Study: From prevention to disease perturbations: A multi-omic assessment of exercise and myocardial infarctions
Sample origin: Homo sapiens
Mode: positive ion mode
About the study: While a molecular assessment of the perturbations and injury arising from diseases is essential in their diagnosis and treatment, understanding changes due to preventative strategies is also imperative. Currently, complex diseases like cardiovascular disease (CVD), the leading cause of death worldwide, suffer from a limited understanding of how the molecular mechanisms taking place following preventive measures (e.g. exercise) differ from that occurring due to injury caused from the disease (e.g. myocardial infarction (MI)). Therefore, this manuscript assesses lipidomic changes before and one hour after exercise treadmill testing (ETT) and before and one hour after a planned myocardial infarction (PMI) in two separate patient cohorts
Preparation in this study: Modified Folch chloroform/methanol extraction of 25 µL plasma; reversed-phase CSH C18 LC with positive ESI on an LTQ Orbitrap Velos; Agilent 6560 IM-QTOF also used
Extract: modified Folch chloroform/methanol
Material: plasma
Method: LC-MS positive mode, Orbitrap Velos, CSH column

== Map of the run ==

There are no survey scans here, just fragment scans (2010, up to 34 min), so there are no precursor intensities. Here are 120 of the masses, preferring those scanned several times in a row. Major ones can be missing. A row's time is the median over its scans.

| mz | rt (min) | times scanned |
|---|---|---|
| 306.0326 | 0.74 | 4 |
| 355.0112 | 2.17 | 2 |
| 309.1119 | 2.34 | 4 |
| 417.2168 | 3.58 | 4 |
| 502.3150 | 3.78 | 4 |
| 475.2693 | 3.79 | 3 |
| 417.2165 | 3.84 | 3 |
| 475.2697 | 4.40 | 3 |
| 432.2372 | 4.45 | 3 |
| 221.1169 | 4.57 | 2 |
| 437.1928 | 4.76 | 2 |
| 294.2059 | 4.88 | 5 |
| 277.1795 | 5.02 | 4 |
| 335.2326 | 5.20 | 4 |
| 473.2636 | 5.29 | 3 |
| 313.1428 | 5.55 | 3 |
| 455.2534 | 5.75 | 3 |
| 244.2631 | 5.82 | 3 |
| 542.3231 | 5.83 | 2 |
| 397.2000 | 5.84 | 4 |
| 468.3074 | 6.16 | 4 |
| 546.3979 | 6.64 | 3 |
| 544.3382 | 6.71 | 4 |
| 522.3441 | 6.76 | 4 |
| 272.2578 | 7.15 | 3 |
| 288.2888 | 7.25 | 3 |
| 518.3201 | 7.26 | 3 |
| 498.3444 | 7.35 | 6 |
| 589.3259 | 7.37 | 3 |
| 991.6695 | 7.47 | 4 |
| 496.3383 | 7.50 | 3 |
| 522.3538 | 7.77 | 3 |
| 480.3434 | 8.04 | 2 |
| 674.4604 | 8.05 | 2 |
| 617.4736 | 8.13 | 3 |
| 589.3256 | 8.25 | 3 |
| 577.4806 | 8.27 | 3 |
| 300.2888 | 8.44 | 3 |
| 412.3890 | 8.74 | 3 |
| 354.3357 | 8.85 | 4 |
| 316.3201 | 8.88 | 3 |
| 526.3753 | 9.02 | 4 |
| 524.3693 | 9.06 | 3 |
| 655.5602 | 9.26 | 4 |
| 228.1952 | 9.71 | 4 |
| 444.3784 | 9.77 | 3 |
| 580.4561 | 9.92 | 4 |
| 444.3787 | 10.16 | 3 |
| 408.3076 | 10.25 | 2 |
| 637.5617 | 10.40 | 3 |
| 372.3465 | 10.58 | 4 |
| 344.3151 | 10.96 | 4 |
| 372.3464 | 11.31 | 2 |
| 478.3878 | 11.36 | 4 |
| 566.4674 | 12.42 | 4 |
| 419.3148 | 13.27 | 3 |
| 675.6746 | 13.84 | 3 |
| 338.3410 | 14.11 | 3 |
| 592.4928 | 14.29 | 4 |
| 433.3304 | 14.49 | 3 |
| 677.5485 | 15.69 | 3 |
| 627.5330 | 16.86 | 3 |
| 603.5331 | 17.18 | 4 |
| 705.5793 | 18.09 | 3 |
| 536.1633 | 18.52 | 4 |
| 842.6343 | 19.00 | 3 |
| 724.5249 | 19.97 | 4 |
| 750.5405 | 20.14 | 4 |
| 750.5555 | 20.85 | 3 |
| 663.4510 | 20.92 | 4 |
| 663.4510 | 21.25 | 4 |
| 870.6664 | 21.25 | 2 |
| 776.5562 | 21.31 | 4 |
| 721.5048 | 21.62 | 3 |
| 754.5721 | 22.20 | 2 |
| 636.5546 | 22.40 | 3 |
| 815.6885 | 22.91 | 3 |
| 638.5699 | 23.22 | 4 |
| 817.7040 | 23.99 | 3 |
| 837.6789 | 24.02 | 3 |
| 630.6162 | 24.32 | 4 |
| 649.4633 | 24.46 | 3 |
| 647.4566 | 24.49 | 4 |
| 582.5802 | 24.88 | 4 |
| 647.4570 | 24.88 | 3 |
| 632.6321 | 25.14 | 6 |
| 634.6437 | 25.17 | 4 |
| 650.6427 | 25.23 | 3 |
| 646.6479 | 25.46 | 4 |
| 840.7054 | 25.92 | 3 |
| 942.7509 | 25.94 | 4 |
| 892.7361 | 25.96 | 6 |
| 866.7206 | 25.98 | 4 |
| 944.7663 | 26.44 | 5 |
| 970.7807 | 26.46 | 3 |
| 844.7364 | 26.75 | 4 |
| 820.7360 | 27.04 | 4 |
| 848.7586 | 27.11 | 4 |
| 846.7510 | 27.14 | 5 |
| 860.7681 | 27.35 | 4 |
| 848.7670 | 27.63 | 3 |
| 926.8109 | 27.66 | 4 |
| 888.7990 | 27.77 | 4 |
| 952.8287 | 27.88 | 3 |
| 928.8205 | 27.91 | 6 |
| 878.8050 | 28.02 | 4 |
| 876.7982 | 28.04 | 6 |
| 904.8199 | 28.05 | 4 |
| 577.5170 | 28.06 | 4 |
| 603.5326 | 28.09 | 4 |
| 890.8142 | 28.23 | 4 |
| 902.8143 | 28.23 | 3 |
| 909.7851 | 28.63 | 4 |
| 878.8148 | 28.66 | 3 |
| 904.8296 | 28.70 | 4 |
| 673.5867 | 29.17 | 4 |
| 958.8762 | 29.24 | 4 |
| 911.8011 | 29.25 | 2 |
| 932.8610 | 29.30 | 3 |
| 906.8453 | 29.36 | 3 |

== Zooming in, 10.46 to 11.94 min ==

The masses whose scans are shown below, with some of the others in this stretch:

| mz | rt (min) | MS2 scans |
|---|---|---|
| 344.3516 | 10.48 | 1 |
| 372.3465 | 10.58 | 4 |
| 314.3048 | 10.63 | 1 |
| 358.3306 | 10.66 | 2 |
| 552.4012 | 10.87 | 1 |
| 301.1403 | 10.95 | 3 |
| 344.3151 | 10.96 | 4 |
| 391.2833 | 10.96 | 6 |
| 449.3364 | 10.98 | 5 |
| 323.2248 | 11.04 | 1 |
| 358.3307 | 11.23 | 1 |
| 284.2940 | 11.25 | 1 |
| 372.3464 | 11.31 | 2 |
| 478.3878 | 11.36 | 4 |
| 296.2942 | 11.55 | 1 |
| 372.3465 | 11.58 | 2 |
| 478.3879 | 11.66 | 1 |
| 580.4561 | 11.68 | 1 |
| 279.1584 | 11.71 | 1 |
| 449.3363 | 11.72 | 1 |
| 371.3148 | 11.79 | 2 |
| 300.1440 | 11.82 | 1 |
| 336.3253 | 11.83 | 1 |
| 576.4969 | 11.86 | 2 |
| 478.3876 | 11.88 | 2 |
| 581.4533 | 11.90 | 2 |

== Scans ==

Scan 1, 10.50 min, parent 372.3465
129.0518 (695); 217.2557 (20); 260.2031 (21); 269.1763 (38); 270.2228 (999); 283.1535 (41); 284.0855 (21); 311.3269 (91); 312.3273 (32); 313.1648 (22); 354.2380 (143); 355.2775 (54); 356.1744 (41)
Ion formula probably C22H46NO3+. Some main peaks are unassigned, so the spectrum may be mixed.

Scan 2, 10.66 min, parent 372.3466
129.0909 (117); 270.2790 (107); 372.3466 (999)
Ion formula probably C22H46NO3+. This scan alone may not settle the call.
Peak assignments: 129.0909 C7H13O2+; 270.2790 C17H36NO+; 372.3466 C22H46NO3+ precursor

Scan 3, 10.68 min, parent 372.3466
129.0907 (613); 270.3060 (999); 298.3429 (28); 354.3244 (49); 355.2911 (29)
Ion formula probably C22H46NO3+. This scan alone may not settle the call. Some main peaks are unassigned, so the spectrum may be mixed.

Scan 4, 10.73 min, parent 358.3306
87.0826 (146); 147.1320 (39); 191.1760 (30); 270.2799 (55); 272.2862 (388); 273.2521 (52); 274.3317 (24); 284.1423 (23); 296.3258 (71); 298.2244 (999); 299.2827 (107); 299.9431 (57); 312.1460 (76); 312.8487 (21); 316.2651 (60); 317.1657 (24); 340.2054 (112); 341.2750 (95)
Ion formula probably C21H44NO3+. Some main peaks are unassigned, so the spectrum may be mixed.

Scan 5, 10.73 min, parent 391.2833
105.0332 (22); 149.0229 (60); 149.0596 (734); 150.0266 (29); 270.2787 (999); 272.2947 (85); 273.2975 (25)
Ion formula C24H39O4+; adduct and structure open. This scan alone may not settle the call. Some main peaks are unassigned, so the spectrum may be mixed.

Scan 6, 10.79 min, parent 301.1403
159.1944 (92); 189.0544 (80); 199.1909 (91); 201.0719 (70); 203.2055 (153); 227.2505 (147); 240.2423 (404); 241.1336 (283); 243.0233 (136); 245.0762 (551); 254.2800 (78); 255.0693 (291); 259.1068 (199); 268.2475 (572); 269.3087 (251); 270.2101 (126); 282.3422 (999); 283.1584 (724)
Ion formula probably C16H22NaO4+.

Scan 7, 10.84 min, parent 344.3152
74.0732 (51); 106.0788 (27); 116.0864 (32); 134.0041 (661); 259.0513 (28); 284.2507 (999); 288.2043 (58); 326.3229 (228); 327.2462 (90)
Ion formula probably C20H42NO3+. Some main peaks are unassigned, so the spectrum may be mixed.

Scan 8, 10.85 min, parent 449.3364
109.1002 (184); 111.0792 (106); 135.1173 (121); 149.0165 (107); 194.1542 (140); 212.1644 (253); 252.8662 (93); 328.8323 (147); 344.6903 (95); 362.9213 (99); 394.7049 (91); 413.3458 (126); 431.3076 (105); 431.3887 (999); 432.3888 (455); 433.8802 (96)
Ion formula probably C26H45N2O4+. This scan alone may not settle the call.

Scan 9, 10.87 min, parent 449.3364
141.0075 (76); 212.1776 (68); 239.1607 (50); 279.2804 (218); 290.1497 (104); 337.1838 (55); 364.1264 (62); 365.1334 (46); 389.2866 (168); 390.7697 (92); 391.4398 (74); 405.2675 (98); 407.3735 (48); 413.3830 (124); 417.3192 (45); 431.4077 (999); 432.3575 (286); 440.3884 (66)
Ion formula probably C26H45N2O4+. This scan alone may not settle the call. Some main peaks are unassigned, so the spectrum may be mixed.

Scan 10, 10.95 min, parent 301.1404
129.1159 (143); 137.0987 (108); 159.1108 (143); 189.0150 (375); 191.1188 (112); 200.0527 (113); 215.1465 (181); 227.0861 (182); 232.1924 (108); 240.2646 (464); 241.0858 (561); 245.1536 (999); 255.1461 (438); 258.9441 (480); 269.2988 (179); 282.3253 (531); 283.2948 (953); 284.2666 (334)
Tentatively MEHP, CCCCC(CC)COC(=O)c1ccccc1C(=O)O (C16H22O4, [M+Na]+).

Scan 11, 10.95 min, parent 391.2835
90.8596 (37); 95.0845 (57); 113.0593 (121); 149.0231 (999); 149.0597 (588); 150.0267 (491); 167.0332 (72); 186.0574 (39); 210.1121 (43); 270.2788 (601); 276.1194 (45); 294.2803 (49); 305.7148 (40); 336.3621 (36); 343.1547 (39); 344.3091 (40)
Likely formula C24H38O4 ([M+H]+, ion C24H39O4+). Likely class: Benzene and substituted derivatives. This scan alone may not settle the call.
Peak assignments: 95.0845 C7H11+; 113.0593 C6H9O2+; 149.0231 C8H5O3+; 149.0597 C9H9O2+; 167.0332 C8H7O4+

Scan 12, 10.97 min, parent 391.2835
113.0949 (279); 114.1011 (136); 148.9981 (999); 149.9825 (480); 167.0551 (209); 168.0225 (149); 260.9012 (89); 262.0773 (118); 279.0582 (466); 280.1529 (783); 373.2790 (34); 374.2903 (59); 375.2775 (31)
Ion formula C24H39O4+; adduct and structure open. This scan alone may not settle the call. Some main peaks are unassigned, so the spectrum may be mixed.

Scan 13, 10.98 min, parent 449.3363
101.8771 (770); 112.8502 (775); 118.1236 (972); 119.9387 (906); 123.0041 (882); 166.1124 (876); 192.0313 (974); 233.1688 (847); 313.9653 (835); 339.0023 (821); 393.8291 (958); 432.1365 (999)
Ion formula probably C26H45N2O4+. This scan alone may not settle the call.

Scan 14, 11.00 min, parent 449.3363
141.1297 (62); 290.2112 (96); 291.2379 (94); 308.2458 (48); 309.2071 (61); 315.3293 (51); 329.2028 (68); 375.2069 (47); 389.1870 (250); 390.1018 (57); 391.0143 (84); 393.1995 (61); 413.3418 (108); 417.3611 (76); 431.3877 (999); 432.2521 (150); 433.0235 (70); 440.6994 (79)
Ion formula probably C26H45N2O4+. This scan alone may not settle the call. Some main peaks are unassigned, so the spectrum may be mixed.

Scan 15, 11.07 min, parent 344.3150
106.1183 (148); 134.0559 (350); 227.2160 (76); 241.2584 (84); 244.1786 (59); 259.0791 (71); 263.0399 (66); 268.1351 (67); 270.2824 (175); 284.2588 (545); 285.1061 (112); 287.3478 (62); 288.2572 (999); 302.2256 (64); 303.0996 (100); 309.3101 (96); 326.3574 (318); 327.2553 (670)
Ion formula C20H42NO3+; adduct and structure open. Some main peaks are unassigned, so the spectrum may be mixed.

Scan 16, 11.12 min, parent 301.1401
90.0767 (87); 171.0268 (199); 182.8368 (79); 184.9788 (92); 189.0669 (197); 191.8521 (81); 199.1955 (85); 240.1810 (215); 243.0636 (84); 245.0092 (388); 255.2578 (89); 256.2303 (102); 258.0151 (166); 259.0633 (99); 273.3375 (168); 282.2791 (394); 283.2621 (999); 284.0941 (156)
Ion formula probably C16H22NaO4+.

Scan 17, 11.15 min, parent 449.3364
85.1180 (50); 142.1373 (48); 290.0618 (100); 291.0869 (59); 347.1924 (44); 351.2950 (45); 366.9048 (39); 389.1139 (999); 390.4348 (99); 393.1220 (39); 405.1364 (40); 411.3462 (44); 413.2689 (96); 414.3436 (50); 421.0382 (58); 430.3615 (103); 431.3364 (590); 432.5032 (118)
Ion formula probably C26H45N2O4+. This scan alone may not settle the call. Some main peaks are unassigned, so the spectrum may be mixed.

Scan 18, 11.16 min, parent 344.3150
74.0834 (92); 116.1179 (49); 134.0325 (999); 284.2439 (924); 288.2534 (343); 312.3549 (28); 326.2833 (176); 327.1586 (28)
Ion formula probably C20H42NO3+. This scan alone may not settle the call.

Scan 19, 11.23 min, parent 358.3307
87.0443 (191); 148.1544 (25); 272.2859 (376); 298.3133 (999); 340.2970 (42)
Ion formula probably C21H44NO3+. This scan alone may not settle the call.

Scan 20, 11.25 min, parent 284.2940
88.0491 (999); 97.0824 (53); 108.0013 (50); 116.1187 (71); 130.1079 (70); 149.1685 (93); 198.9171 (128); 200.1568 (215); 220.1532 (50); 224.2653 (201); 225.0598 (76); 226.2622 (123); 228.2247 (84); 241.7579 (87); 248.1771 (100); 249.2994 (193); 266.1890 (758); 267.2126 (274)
Ion formula probably C18H38NO+. Some main peaks are unassigned, so the spectrum may be mixed.

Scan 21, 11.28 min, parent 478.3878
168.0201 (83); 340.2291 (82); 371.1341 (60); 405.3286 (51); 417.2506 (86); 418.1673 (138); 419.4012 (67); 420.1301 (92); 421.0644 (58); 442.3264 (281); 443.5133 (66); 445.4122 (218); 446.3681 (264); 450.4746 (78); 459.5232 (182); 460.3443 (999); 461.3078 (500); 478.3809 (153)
Ion formula probably C29H52NO4+. This scan alone may not settle the call. Some main peaks are unassigned, so the spectrum may be mixed.

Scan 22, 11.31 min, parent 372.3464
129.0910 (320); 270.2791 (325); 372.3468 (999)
Ion formula C22H46NO3+; adduct and structure open. This scan alone may not settle the call.
Peak assignments: 129.0910 C7H13O2+; 270.2791 C17H36NO+; 372.3468 C22H46NO3+ precursor

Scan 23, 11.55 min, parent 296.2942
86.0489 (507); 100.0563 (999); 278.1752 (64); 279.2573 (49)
Ion formula probably C19H38NO+. This scan alone may not settle the call. Some main peaks are unassigned, so the spectrum may be mixed.

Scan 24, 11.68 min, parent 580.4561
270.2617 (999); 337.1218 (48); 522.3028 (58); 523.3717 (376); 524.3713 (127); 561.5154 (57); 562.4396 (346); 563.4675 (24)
Ion formula probably C34H62NO6+. This scan alone may not settle the call. Some main peaks are unassigned, so the spectrum may be mixed.

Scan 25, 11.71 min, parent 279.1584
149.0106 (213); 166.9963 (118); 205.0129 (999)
Ion formula probably C16H23O4+. Some main peaks are unassigned, so the spectrum may be mixed.

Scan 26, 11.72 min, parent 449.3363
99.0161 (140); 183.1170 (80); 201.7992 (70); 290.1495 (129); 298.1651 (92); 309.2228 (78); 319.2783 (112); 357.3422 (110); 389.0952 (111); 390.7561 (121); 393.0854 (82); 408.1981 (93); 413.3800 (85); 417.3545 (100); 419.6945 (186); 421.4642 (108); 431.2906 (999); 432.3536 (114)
Ion formula probably C26H45N2O4+. This scan alone may not settle the call. Some main peaks are unassigned, so the spectrum may be mixed.

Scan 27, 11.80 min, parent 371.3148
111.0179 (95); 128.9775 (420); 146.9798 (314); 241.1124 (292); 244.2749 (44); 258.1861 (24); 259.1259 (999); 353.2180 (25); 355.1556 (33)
Ion formula C22H43O4+; adduct and structure open. This scan alone may not settle the call. Some main peaks are unassigned, so the spectrum may be mixed.

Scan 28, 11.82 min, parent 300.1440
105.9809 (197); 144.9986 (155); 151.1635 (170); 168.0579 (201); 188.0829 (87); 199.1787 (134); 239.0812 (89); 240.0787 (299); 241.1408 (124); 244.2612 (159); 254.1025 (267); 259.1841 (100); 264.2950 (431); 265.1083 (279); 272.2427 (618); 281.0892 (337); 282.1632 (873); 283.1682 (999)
Precursor loses H2O + NH3 to 265.1083, C2H6O to 254.1025.

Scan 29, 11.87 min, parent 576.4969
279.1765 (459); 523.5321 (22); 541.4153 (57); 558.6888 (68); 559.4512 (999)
Ion formula probably C36H66NO4+. This scan alone may not settle the call. Some main peaks are unassigned, so the spectrum may be mixed.

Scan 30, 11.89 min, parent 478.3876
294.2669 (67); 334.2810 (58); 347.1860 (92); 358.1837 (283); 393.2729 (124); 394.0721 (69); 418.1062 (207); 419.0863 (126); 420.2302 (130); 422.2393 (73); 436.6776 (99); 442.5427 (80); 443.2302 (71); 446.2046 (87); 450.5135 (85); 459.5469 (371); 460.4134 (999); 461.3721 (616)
Ion formula C29H52NO4+; adduct and structure open. This scan alone may not settle the call. Some main peaks are unassigned, so the spectrum may be mixed.

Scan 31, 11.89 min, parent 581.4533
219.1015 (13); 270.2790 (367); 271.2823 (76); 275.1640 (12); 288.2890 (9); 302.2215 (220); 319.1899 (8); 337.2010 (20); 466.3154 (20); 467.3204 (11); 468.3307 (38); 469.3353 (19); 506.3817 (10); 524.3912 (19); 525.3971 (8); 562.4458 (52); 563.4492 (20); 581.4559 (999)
Ion formula C36H62NaO4+; adduct and structure open. Another ion of the same compound would help confirm this.

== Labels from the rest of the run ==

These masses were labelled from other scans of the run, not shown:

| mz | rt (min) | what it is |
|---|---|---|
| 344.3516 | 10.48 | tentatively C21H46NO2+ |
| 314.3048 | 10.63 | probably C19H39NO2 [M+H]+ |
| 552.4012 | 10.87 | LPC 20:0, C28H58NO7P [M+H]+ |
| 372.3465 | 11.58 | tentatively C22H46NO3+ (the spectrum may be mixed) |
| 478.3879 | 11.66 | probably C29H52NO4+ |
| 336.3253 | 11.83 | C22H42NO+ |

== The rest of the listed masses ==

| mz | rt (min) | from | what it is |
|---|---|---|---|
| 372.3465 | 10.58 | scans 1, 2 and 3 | tentatively C22H46NO3+ (the spectrum may be mixed) |
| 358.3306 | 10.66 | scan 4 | tentatively C21H44NO3+ (the spectrum may be mixed) |
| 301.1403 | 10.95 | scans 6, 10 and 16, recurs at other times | tentatively MEHP, C16H22O4 [M+Na]+, usually a lab contaminant (perhaps background, or a peak's tail) |
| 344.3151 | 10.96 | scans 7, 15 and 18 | tentatively C20H42NO3+ (the spectrum may be mixed) |
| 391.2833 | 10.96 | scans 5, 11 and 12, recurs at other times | probably C24H38O4 [M+H]+ (perhaps background, or a peak's tail) |
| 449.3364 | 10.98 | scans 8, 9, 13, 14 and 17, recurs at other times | tentatively C26H45N2O4+ (perhaps background, or a peak's tail) |
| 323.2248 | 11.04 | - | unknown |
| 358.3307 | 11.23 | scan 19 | tentatively C21H44NO3+ |
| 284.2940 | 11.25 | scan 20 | tentatively C18H38NO+ (the spectrum may be mixed) |
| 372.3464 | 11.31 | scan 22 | probably C22H46NO3+ |
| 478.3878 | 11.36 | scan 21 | tentatively C29H52NO4+ (the spectrum may be mixed) |
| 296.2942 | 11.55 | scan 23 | tentatively C19H38NO+ (the spectrum may be mixed) |
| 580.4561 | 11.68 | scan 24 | tentatively C34H62NO6+ (the spectrum may be mixed) |
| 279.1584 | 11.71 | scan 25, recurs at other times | tentatively C16H23O4+ (the spectrum may be mixed) (perhaps background, or a peak's tail) |
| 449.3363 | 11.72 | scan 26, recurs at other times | tentatively C26H45N2O4+ (the spectrum may be mixed) (perhaps background, or a peak's tail) |
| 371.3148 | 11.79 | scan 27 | probably C22H43O4+ (the spectrum may be mixed) |
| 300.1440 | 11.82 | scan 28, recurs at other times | unknown (perhaps background, or a peak's tail) |
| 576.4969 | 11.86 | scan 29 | tentatively C36H66NO4+ (the spectrum may be mixed) |
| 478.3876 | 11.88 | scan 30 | probably C29H52NO4+ (the spectrum may be mixed) |
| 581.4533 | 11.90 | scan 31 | probably C36H62NaO4+ |